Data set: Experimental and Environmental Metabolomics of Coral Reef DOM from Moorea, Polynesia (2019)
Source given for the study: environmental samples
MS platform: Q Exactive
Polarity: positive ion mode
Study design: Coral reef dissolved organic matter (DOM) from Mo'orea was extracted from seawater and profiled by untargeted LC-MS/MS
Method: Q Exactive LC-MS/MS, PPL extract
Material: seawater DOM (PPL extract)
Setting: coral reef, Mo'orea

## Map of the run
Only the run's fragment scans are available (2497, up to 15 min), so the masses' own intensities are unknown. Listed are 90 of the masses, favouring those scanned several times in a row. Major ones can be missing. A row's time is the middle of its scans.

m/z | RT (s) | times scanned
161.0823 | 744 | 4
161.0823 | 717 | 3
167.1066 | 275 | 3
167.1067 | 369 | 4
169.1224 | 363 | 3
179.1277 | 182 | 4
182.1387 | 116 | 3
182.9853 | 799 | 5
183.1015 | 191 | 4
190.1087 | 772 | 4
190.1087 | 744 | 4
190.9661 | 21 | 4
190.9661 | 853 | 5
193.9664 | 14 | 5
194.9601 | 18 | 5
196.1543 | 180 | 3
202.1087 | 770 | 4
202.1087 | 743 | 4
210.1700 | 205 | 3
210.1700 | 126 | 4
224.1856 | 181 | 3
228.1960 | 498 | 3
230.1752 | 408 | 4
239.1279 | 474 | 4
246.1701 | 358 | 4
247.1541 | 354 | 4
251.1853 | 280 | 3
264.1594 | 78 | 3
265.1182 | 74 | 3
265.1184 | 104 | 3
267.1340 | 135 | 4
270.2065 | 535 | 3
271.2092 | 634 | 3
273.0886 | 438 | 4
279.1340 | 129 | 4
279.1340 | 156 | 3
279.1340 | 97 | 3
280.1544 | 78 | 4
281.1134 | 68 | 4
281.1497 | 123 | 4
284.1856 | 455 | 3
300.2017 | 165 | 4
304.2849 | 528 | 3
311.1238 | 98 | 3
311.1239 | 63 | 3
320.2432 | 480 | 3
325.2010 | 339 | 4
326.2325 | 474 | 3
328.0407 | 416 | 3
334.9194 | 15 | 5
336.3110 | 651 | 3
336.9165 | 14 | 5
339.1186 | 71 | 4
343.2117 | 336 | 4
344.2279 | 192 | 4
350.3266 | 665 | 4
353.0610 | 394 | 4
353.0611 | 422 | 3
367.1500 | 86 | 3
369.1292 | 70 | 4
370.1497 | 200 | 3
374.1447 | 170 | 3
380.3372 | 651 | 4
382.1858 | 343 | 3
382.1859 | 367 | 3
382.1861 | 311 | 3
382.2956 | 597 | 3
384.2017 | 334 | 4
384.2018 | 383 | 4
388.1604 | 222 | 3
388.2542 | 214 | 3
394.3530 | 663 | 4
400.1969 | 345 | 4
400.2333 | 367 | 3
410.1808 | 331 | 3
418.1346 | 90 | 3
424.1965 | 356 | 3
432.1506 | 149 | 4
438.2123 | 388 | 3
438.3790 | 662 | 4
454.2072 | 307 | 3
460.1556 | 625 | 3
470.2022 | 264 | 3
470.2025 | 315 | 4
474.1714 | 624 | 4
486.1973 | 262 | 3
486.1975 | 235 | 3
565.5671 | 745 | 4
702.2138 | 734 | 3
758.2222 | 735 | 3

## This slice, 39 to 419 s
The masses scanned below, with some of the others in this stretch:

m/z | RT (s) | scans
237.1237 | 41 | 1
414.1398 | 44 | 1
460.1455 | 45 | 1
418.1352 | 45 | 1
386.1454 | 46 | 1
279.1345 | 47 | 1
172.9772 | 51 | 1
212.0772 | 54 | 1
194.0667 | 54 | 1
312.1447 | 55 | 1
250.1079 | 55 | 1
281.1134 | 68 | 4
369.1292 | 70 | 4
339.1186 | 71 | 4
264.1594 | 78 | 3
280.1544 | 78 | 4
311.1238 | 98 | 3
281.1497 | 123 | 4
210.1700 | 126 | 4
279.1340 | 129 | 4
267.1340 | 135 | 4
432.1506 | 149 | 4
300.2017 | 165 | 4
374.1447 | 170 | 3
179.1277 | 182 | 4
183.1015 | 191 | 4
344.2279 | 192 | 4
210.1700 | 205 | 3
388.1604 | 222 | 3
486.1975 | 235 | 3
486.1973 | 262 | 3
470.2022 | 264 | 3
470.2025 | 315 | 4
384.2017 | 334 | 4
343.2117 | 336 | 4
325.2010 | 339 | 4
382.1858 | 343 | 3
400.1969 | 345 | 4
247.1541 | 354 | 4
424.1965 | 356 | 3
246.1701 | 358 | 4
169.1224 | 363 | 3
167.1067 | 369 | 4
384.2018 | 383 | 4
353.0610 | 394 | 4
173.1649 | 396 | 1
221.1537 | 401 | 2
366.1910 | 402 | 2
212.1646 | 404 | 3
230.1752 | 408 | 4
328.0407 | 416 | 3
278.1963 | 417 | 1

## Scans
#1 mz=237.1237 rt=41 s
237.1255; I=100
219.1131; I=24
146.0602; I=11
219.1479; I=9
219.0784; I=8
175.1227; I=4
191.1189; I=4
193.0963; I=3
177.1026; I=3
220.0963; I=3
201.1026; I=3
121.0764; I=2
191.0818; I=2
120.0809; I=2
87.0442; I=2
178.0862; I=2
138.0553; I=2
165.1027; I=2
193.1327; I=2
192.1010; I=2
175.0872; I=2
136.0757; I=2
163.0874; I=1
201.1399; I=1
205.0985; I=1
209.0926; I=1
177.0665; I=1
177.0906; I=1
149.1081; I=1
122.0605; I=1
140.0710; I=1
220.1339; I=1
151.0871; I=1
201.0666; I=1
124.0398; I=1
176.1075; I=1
Mass differences fit H2O to 219.1131, CH2O2 to 191.1189, C2H4O2 to 177.1026, C3H9NO2 to 146.0602. By mass alone: 165.1027 C9H13N2O+, 138.0553 C7H8NO2+, 136.0757 C8H10NO+, 121.0764 C7H9N2+, 120.0809 C8H10N+, 87.0442 C4H7O2+.

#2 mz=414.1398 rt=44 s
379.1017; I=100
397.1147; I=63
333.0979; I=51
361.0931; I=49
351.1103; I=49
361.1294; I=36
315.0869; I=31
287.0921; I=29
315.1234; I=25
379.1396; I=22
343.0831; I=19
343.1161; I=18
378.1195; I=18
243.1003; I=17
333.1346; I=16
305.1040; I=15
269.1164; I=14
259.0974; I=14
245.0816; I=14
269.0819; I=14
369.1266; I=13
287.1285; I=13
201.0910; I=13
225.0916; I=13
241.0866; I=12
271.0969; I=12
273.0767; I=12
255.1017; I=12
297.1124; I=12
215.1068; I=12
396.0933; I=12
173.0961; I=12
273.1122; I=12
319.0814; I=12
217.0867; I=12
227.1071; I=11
Ion C18H24NO10+, likely [M+NH4]+ of C18H20O10; structure open. Confidence 0.88.
Annotated peaks:
  m/z 173.0961 C12H13O+
  m/z 201.0910 C13H13O2+
  m/z 215.1068 C14H15O2+
  m/z 217.0867 C13H13O3+
  m/z 225.0916 C15H13O2+
  m/z 227.1071 C15H15O2+
  m/z 241.0866 C15H13O3+
  m/z 245.0816 C14H13O4+
  m/z 255.1017 C16H15O3+
  m/z 259.0974 C15H15O4+
  m/z 269.0819 C16H13O4+
  m/z 269.1164 C17H17O3+
  m/z 271.0969 C16H15O4+
  m/z 273.0767 C15H13O5+
  m/z 273.1122 C16H17O4+
  m/z 287.0921 C16H15O5+
  m/z 287.1285 C17H19O4+
  m/z 315.0869 C17H15O6+
  m/z 319.0814 C16H15O7+
  m/z 333.0979 C17H17O7+
  m/z 361.0931 C18H17O8+ (loss of 2 H2O + NH3)
  m/z 378.1195 C18H20NO8+ (loss of 2 H2O)
  m/z 379.1017 C18H19O9+ (loss of H2O + NH3)
  m/z 397.1147 C18H21O10+ (loss of NH3)

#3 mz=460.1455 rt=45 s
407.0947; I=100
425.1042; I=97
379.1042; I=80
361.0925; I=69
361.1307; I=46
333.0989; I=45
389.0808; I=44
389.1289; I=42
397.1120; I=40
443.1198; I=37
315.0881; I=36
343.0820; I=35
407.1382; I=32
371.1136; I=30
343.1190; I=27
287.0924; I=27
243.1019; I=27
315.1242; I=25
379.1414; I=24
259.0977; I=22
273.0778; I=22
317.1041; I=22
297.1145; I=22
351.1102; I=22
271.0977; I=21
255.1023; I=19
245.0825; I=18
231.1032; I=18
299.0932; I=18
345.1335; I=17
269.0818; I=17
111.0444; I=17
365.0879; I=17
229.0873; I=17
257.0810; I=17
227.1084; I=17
Mass differences fit NH3 to 443.1198. By mass alone: 111.0444 C6H7O2+.

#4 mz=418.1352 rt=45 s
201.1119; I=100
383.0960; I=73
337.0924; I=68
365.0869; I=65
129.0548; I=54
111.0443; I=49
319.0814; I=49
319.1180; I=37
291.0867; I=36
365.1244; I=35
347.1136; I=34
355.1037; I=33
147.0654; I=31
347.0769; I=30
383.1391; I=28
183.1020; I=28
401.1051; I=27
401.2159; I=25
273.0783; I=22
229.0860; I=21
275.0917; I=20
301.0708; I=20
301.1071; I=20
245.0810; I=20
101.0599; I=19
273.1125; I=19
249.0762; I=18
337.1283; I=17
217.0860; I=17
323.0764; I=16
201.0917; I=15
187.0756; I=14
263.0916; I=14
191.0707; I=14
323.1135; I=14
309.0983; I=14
Ion C17H24NO11+, likely [M+NH4]+ of C17H20O11; structure open. Confidence 0.89.
Annotated peaks:
  m/z 101.0599 C5H9O2+
  m/z 111.0443 C6H7O2+
  m/z 129.0548 C6H9O3+
  m/z 147.0654 C6H11O4+
  m/z 183.1020 C10H15O3+
  m/z 187.0756 C12H11O2+
  m/z 191.0707 C11H11O3+
  m/z 201.0917 C13H13O2+
  m/z 201.1119 C10H17O4+
  m/z 217.0860 C13H13O3+
  m/z 229.0860 C14H13O3+
  m/z 245.0810 C14H13O4+
  m/z 249.0762 C13H13O5+
  m/z 263.0916 C14H15O5+
  m/z 273.1125 C16H17O4+
  m/z 275.0917 C15H15O5+
  m/z 291.0867 C15H15O6+
  m/z 301.0708 C16H13O6+
  m/z 309.0983 C15H17O7+
  m/z 319.0814 C16H15O7+
  m/z 323.0764 C15H15O8+
  m/z 323.1135 C16H19O7+ (loss of CH5NO4)
  m/z 337.0924 C16H17O8+
  m/z 347.0769 C17H15O8+
  m/z 355.1037 C16H19O9+ (loss of CH5NO2)
  m/z 365.0869 C17H17O9+ (loss of 2 H2O + NH3)

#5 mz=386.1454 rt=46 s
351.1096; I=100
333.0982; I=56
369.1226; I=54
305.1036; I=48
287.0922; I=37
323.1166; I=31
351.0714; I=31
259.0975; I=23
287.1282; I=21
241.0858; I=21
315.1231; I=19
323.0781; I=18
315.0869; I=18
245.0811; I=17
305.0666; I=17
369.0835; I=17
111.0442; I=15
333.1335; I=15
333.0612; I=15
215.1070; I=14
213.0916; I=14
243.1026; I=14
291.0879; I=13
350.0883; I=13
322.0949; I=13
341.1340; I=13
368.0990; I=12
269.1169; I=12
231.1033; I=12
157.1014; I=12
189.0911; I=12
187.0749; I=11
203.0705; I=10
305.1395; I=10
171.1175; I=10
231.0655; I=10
Mass differences fit H2O + NH3 to 351.1096. By mass alone: 171.1175 C13H15+, 157.1014 C12H13+, 111.0442 C6H7O2+.

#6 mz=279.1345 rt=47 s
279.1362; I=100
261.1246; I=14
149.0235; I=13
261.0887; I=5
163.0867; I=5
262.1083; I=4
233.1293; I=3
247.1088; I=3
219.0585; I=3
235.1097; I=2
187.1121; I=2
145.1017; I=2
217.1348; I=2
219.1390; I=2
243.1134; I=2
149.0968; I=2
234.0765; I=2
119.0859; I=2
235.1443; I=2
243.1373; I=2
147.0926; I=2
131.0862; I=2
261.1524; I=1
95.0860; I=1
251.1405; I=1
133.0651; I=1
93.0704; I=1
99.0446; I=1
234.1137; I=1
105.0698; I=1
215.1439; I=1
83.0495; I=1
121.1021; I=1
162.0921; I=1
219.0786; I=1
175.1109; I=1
Mass differences fit NH3 to 262.1083, H2O to 261.1246, CH4O to 247.1088, CH2O2 to 233.1293. By mass alone: 149.0968 C10H13O+, 145.1017 C11H13+, 131.0862 C10H11+, 119.0859 C9H11+, 105.0698 C8H9+, 99.0446 C5H7O2+, 95.0860 C7H11+, 93.0704 C7H9+, 83.0495 C5H7O+.

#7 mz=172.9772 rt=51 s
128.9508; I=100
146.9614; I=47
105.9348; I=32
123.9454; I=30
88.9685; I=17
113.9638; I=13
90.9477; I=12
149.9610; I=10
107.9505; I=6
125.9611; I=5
Reads as inorganic or metal-containing ion. Confidence 0.80.

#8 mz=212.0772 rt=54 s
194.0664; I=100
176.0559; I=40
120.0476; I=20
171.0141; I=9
Ion formula probably C6H14NO7+. This ion alone may not settle the call. Confidence 0.55.
Annotated peaks:
  m/z 176.0559 C6H10NO5+ (loss of 2 H2O)
  m/z 194.0664 C6H12NO6+ (loss of H2O)

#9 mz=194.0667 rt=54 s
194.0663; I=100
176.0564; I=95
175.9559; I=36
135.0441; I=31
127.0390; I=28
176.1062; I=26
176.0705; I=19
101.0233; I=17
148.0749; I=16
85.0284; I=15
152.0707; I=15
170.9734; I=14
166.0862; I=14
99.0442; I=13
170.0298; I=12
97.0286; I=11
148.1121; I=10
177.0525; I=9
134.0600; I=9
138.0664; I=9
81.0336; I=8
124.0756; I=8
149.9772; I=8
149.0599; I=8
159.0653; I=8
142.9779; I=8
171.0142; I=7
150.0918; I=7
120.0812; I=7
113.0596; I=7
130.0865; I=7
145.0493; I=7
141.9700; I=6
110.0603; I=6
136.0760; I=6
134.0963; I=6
Ion C6H12NO6+, likely [M+H]+ of C6H11NO6; structure open.

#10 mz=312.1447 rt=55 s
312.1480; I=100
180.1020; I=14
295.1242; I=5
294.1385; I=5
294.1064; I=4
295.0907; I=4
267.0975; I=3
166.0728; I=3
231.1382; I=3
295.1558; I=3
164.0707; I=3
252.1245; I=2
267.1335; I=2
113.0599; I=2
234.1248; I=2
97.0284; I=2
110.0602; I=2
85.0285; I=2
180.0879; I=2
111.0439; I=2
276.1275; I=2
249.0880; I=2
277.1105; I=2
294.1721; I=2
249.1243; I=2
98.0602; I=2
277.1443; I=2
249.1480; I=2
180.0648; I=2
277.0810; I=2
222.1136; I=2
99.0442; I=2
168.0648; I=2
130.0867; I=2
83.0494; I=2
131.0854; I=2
Mass differences fit C2H4O2 to 252.1245, C5H8O4 to 180.1020. By mass alone: 166.0728 C6H8N5O+, 131.0854 C10H11+, 130.0867 C6H12NO2+, 113.0599 C6H9O2+, 111.0439 C6H7O2+, 110.0602 C6H8NO+, 99.0442 C5H7O2+, 98.0602 C5H8NO+, 97.0284 C5H5O2+, 85.0285 C4H5O2+, 83.0494 C5H7O+.

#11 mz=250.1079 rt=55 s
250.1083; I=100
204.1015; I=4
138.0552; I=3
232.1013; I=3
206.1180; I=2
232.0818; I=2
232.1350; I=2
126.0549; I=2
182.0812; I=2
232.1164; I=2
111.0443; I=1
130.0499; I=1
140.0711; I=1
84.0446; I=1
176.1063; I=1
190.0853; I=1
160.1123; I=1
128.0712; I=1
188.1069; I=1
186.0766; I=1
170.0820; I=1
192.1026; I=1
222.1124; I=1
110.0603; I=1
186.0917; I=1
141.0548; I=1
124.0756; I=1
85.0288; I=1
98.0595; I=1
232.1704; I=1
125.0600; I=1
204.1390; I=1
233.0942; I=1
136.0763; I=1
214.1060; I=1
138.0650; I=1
Ion formula C13H16NO4+; adduct and structure open. A better scan would help confirm this. Confidence 0.95.
Annotated peaks:
  m/z 84.0446 C4H6NO+
  m/z 85.0288 C4H5O2+
  m/z 98.0595 C5H8NO+
  m/z 110.0603 C6H8NO+
  m/z 111.0443 C6H7O2+
  m/z 124.0756 C7H10NO+
  m/z 125.0600 C7H9O2+
  m/z 126.0549 C6H8NO2+
  m/z 128.0712 C6H10NO2+
  m/z 130.0499 C5H8NO3+
  m/z 136.0763 C8H10NO+
  m/z 138.0552 C7H8NO2+
  m/z 140.0711 C7H10NO2+
  m/z 141.0548 C7H9O3+
  m/z 160.1123 C11H14N+ (loss of C2H2O4)
  m/z 170.0820 C8H12NO3+ (loss of C5H4O)
  m/z 176.1063 C11H14NO+ (loss of C2H2O3)
  m/z 182.0812 C9H12NO3+ (loss of C4H4O)
  m/z 186.0766 C8H12NO4+ (loss of C5H4)
  m/z 186.0917 C12H12NO+ (loss of CH2O2 + H2O)
  m/z 188.1069 C12H14NO+ (loss of CH2O3)
  m/z 192.1026 C11H14NO2+ (loss of C2H2O2)
  m/z 204.1015 C12H14NO2+ (loss of CH2O2)
  m/z 206.1180 C12H16NO2+ (loss of CO2)
  m/z 222.1124 C12H16NO3+ (loss of CO)
  m/z 250.1083 C13H16NO4+ (precursor)

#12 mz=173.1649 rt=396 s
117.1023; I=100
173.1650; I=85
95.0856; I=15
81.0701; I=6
Ion C9H21N2O+, likely [M+H]+ of C9H20N2O; structure open. Confidence 0.88.
Annotated peaks:
  m/z 81.0701 C6H9+
  m/z 95.0856 C7H11+
  m/z 117.1023 C5H13N2O+ (loss of C4H8)
  m/z 173.1650 C9H21N2O+ (precursor)

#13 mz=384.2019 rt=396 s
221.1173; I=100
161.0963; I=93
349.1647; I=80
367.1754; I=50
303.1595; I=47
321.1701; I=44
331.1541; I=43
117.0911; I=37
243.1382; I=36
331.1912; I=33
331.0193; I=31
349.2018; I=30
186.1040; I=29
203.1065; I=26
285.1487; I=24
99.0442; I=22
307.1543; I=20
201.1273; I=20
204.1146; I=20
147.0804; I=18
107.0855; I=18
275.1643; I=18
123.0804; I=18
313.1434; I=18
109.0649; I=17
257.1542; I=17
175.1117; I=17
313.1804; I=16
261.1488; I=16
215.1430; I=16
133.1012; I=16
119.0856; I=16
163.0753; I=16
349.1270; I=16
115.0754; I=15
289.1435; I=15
Ion C19H30NO7+, likely [M+NH4]+ of C19H26O7; structure open. Confidence 0.99.
Annotated peaks:
  m/z 99.0442 C5H7O2+
  m/z 107.0855 C8H11+
  m/z 109.0649 C7H9O+
  m/z 115.0754 C6H11O2+
  m/z 117.0911 C6H13O2+
  m/z 119.0856 C9H11+
  m/z 123.0804 C8H11O+
  m/z 133.1012 C10H13+
  m/z 147.0804 C10H11O+
  m/z 161.0963 C11H13O+
  m/z 163.0753 C10H11O2+
  m/z 175.1117 C12H15O+
  m/z 186.1040 C13H14O+•
  m/z 201.1273 C14H17O+
  m/z 203.1065 C13H15O2+
  m/z 204.1146 C13H16O2+•
  m/z 215.1430 C15H19O+
  m/z 221.1173 C13H17O3+
  m/z 243.1382 C16H19O2+
  m/z 257.1542 C17H21O2+
  m/z 261.1488 C16H21O3+
  m/z 275.1643 C17H23O3+
  m/z 285.1487 C18H21O3+
  m/z 289.1435 C17H21O4+
  m/z 303.1595 C18H23O4+
  m/z 307.1543 C17H23O5+ (loss of C2H7NO2)
  m/z 313.1434 C19H21O4+
  m/z 321.1701 C18H25O5+ (loss of CH5NO2)
  m/z 331.1541 C19H23O5+ (loss of 2 H2O + NH3)
  m/z 349.1647 C19H25O6+ (loss of H2O + NH3)
  m/z 367.1754 C19H27O7+ (loss of NH3)

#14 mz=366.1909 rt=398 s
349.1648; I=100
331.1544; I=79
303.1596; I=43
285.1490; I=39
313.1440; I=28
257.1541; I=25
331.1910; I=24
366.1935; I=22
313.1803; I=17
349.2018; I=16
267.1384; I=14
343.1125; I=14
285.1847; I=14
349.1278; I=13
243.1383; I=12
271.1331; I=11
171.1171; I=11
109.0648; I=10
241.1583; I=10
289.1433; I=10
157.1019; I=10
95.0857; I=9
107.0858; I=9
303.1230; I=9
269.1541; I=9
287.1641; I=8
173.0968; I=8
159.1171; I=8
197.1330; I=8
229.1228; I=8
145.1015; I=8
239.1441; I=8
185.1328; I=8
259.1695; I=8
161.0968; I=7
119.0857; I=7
Ion C19H28NO6+, likely [M+NH4]+ of C19H24O6; structure open. Confidence 0.97.
Annotated peaks:
  m/z 95.0857 C7H11+
  m/z 107.0858 C8H11+
  m/z 109.0648 C7H9O+
  m/z 119.0857 C9H11+
  m/z 145.1015 C11H13+
  m/z 157.1019 C12H13+
  m/z 159.1171 C12H15+
  m/z 161.0968 C11H13O+
  m/z 171.1171 C13H15+
  m/z 173.0968 C12H13O+
  m/z 185.1328 C14H17+
  m/z 197.1330 C15H17+
  m/z 229.1228 C15H17O2+
  m/z 239.1441 C17H19O+
  m/z 241.1583 C17H21O+
  m/z 243.1383 C16H19O2+
  m/z 257.1541 C17H21O2+
  m/z 259.1695 C17H23O2+
  m/z 267.1384 C18H19O2+
  m/z 269.1541 C18H21O2+
  m/z 271.1331 C17H19O3+
  m/z 285.1490 C18H21O3+
  m/z 287.1641 C18H23O3+ (loss of CH5NO3)
  m/z 289.1433 C17H21O4+ (loss of C2H7NO2)
  m/z 303.1230 C17H19O5+
  m/z 303.1596 C18H23O4+ (loss of CH5NO2)
  m/z 313.1440 C19H21O4+ (loss of 2 H2O + NH3)
  m/z 331.1544 C19H23O5+ (loss of H2O + NH3)
  m/z 349.1648 C19H25O6+ (loss of NH3)
  m/z 366.1935 C19H28NO6+ (precursor)

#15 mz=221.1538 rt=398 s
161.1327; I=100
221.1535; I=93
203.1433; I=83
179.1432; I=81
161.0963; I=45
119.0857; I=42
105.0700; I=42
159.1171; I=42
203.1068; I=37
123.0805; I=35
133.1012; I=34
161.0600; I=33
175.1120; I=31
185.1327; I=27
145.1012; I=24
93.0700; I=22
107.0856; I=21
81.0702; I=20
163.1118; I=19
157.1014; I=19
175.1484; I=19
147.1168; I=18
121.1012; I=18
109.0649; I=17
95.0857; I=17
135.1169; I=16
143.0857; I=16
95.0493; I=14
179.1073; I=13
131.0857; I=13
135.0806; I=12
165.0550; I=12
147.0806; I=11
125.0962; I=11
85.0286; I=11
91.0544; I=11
Ion formula C14H21O2+; adduct and structure open. Confidence 0.99.
Annotated peaks:
  m/z 81.0702 C6H9+
  m/z 85.0286 C4H5O2+
  m/z 91.0544 C7H7+
  m/z 93.0700 C7H9+
  m/z 95.0493 C6H7O+
  m/z 95.0857 C7H11+
  m/z 105.0700 C8H9+
  m/z 107.0856 C8H11+
  m/z 109.0649 C7H9O+
  m/z 119.0857 C9H11+
  m/z 121.1012 C9H13+
  m/z 123.0805 C8H11O+ (loss of C6H10O)
  m/z 125.0962 C8H13O+ (loss of C6H8O)
  m/z 131.0857 C10H11+ (loss of C4H10O2)
  m/z 133.1012 C10H13+ (loss of C4H8O2)
  m/z 135.0806 C9H11O+ (loss of C5H10O)
  m/z 135.1169 C10H15+ (loss of C4H6O2)
  m/z 143.0857 C11H11+
  m/z 145.1012 C11H13+ (loss of C3H8O2)
  m/z 147.0806 C10H11O+ (loss of C4H10O)
  m/z 147.1168 C11H15+ (loss of C3H6O2)
  m/z 157.1014 C12H13+
  m/z 159.1171 C12H15+ (loss of C2H6O2)
  m/z 161.0963 C11H13O+ (loss of C3H8O)
  m/z 161.1327 C12H17+ (loss of C2H4O2)
  m/z 163.1118 C11H15O+ (loss of C3H6O)
  m/z 175.1120 C12H15O+ (loss of C2H6O)
  m/z 175.1484 C13H19+ (loss of CH2O2)
  m/z 179.1073 C11H15O2+ (loss of C3H6)
  m/z 179.1432 C12H19O+ (loss of C2H2O)
  m/z 185.1327 C14H17+ (loss of 2 H2O)
  m/z 203.1433 C14H19O+ (loss of H2O)
  m/z 221.1535 C14H21O2+ (precursor)

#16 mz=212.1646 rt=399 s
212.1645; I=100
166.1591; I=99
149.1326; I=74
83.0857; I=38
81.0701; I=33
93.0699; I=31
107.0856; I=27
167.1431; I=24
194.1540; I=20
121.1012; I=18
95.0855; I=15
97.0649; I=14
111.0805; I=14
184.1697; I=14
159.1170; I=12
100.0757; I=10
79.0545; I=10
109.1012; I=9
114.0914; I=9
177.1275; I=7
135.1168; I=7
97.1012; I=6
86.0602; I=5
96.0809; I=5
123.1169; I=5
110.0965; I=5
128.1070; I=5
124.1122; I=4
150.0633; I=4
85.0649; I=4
Ion formula C12H22NO2+; adduct and structure open. Confidence 1.00.
Annotated peaks:
  m/z 79.0545 C6H7+
  m/z 81.0701 C6H9+
  m/z 83.0857 C6H11+
  m/z 85.0649 C5H9O+
  m/z 86.0602 C4H8NO+
  m/z 93.0699 C7H9+
  m/z 95.0855 C7H11+
  m/z 96.0809 C6H10N+
  m/z 97.0649 C6H9O+
  m/z 97.1012 C7H13+
  m/z 100.0757 C5H10NO+
  m/z 107.0856 C8H11+
  m/z 109.1012 C8H13+
  m/z 110.0965 C7H12N+
  m/z 111.0805 C7H11O+
  m/z 114.0914 C6H12NO+ (loss of C6H10O)
  m/z 121.1012 C9H13+ (loss of C3H9NO2)
  m/z 123.1169 C9H15+ (loss of C3H7NO2)
  m/z 124.1122 C8H14N+ (loss of C4H8O2)
  m/z 128.1070 C7H14NO+ (loss of C5H8O)
  m/z 135.1168 C10H15+ (loss of C2H7NO2)
  m/z 149.1326 C11H17+ (loss of CH5NO2)
  m/z 159.1170 C12H15+ (loss of 2 H2O + NH3)
  m/z 166.1591 C11H20N+ (loss of CH2O2)
  m/z 167.1431 C11H19O+ (loss of CH3NO)
  m/z 177.1275 C12H17O+ (loss of H2O + NH3)
  m/z 184.1697 C11H22NO+ (loss of CO)
  m/z 194.1540 C12H20NO+ (loss of H2O)
  m/z 212.1645 C12H22NO2+ (precursor)

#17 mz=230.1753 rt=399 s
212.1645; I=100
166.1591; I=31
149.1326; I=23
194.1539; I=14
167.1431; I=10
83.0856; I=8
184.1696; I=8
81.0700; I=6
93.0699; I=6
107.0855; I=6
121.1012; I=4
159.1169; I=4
Ion C12H24NO3+, likely [M+H]+ of C12H23NO3; structure open. Confidence 0.98. Class: Fatty Acyls.
Annotated peaks:
  m/z 81.0700 C6H9+
  m/z 83.0856 C6H11+
  m/z 93.0699 C7H9+
  m/z 107.0855 C8H11+
  m/z 121.1012 C9H13+
  m/z 149.1326 C11H17+
  m/z 159.1169 C12H15+
  m/z 166.1591 C11H20N+ (loss of CH2O2 + H2O)
  m/z 167.1431 C11H19O+ (loss of CH5NO2)
  m/z 184.1696 C11H22NO+ (loss of CH2O2)
  m/z 194.1539 C12H20NO+ (loss of 2 H2O)
  m/z 212.1645 C12H22NO2+ (loss of H2O)
Ranked candidates for C12H23NO3 [M+H]+:
  0.21 12-amino-12-oxododecanoic acid, NC(=O)CCCCCCCCCCC(=O)O (in silico)
  0.79 something else

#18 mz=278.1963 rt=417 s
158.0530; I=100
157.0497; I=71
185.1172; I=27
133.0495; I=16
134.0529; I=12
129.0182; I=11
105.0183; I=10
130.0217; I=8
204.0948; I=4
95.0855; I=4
Ion C13H28NO5+, likely [M+NH4]+ of C13H24O5; structure open. Much of the strong signal is not assigned to this ion.

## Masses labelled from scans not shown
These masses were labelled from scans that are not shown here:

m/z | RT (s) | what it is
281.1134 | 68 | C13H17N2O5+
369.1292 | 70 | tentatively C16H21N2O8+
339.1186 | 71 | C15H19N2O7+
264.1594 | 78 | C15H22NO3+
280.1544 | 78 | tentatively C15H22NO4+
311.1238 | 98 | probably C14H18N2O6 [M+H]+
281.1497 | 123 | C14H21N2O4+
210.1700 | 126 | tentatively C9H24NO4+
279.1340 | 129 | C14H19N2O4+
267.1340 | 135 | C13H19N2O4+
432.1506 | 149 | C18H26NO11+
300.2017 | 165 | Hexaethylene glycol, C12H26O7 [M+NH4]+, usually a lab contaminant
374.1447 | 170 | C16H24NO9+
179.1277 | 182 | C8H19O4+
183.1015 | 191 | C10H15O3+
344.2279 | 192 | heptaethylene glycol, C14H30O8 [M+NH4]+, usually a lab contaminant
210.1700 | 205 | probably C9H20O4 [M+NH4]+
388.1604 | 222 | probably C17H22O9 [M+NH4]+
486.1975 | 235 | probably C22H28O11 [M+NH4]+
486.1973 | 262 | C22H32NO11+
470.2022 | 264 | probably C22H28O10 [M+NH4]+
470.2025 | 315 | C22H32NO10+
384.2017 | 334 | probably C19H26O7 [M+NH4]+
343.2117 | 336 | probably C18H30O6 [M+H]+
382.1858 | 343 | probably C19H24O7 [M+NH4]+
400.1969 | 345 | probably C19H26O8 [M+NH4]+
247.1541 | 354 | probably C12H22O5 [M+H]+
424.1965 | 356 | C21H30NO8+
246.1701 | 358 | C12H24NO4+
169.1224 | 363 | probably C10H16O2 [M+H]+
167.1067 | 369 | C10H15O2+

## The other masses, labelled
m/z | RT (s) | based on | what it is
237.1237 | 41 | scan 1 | unassigned
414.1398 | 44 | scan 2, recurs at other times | probably C18H20O10 [M+NH4]+ (perhaps background, or a peak's tail)
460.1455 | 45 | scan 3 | unassigned
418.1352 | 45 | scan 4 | probably C17H20O11 [M+NH4]+
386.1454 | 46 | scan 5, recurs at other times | unassigned (perhaps background, or a peak's tail)
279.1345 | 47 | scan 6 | unassigned
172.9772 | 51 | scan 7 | probably an inorganic or metal-containing ion
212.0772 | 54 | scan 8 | tentatively C6H14NO7+
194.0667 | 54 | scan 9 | probably C6H11NO6 [M+H]+
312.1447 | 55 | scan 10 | unassigned
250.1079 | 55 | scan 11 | probably C13H16NO4+
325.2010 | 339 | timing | probably [M+H-H2O]+ of the molecule that gives 343.2117 (C18H30O6)
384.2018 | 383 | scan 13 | probably C19H26O7 [M+NH4]+
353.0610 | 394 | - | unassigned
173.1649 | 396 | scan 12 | probably C9H20N2O [M+H]+
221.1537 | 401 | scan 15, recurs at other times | C14H21O2+ (perhaps background, or a peak's tail)
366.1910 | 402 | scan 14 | probably C19H24O6 [M+NH4]+
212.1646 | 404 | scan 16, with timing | probably [M+H-H2O]+ of the molecule that gives 230.1752 (C12H23NO3)
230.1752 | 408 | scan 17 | probably C12H23NO3 [M+H]+
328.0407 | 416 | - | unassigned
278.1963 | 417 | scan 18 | probably C13H24O5 [M+NH4]+ (the spectrum may be mixed)

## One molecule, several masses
- At 336 s, 2 masses probably come from one molecule, C18H30O6: 343.2117 [M+H]+ and 325.2010 [M+H-H2O]+.
- At 408 s, 2 masses probably come from one molecule, C12H23NO3: 230.1752 [M+H]+ and 212.1646 [M+H-H2O]+.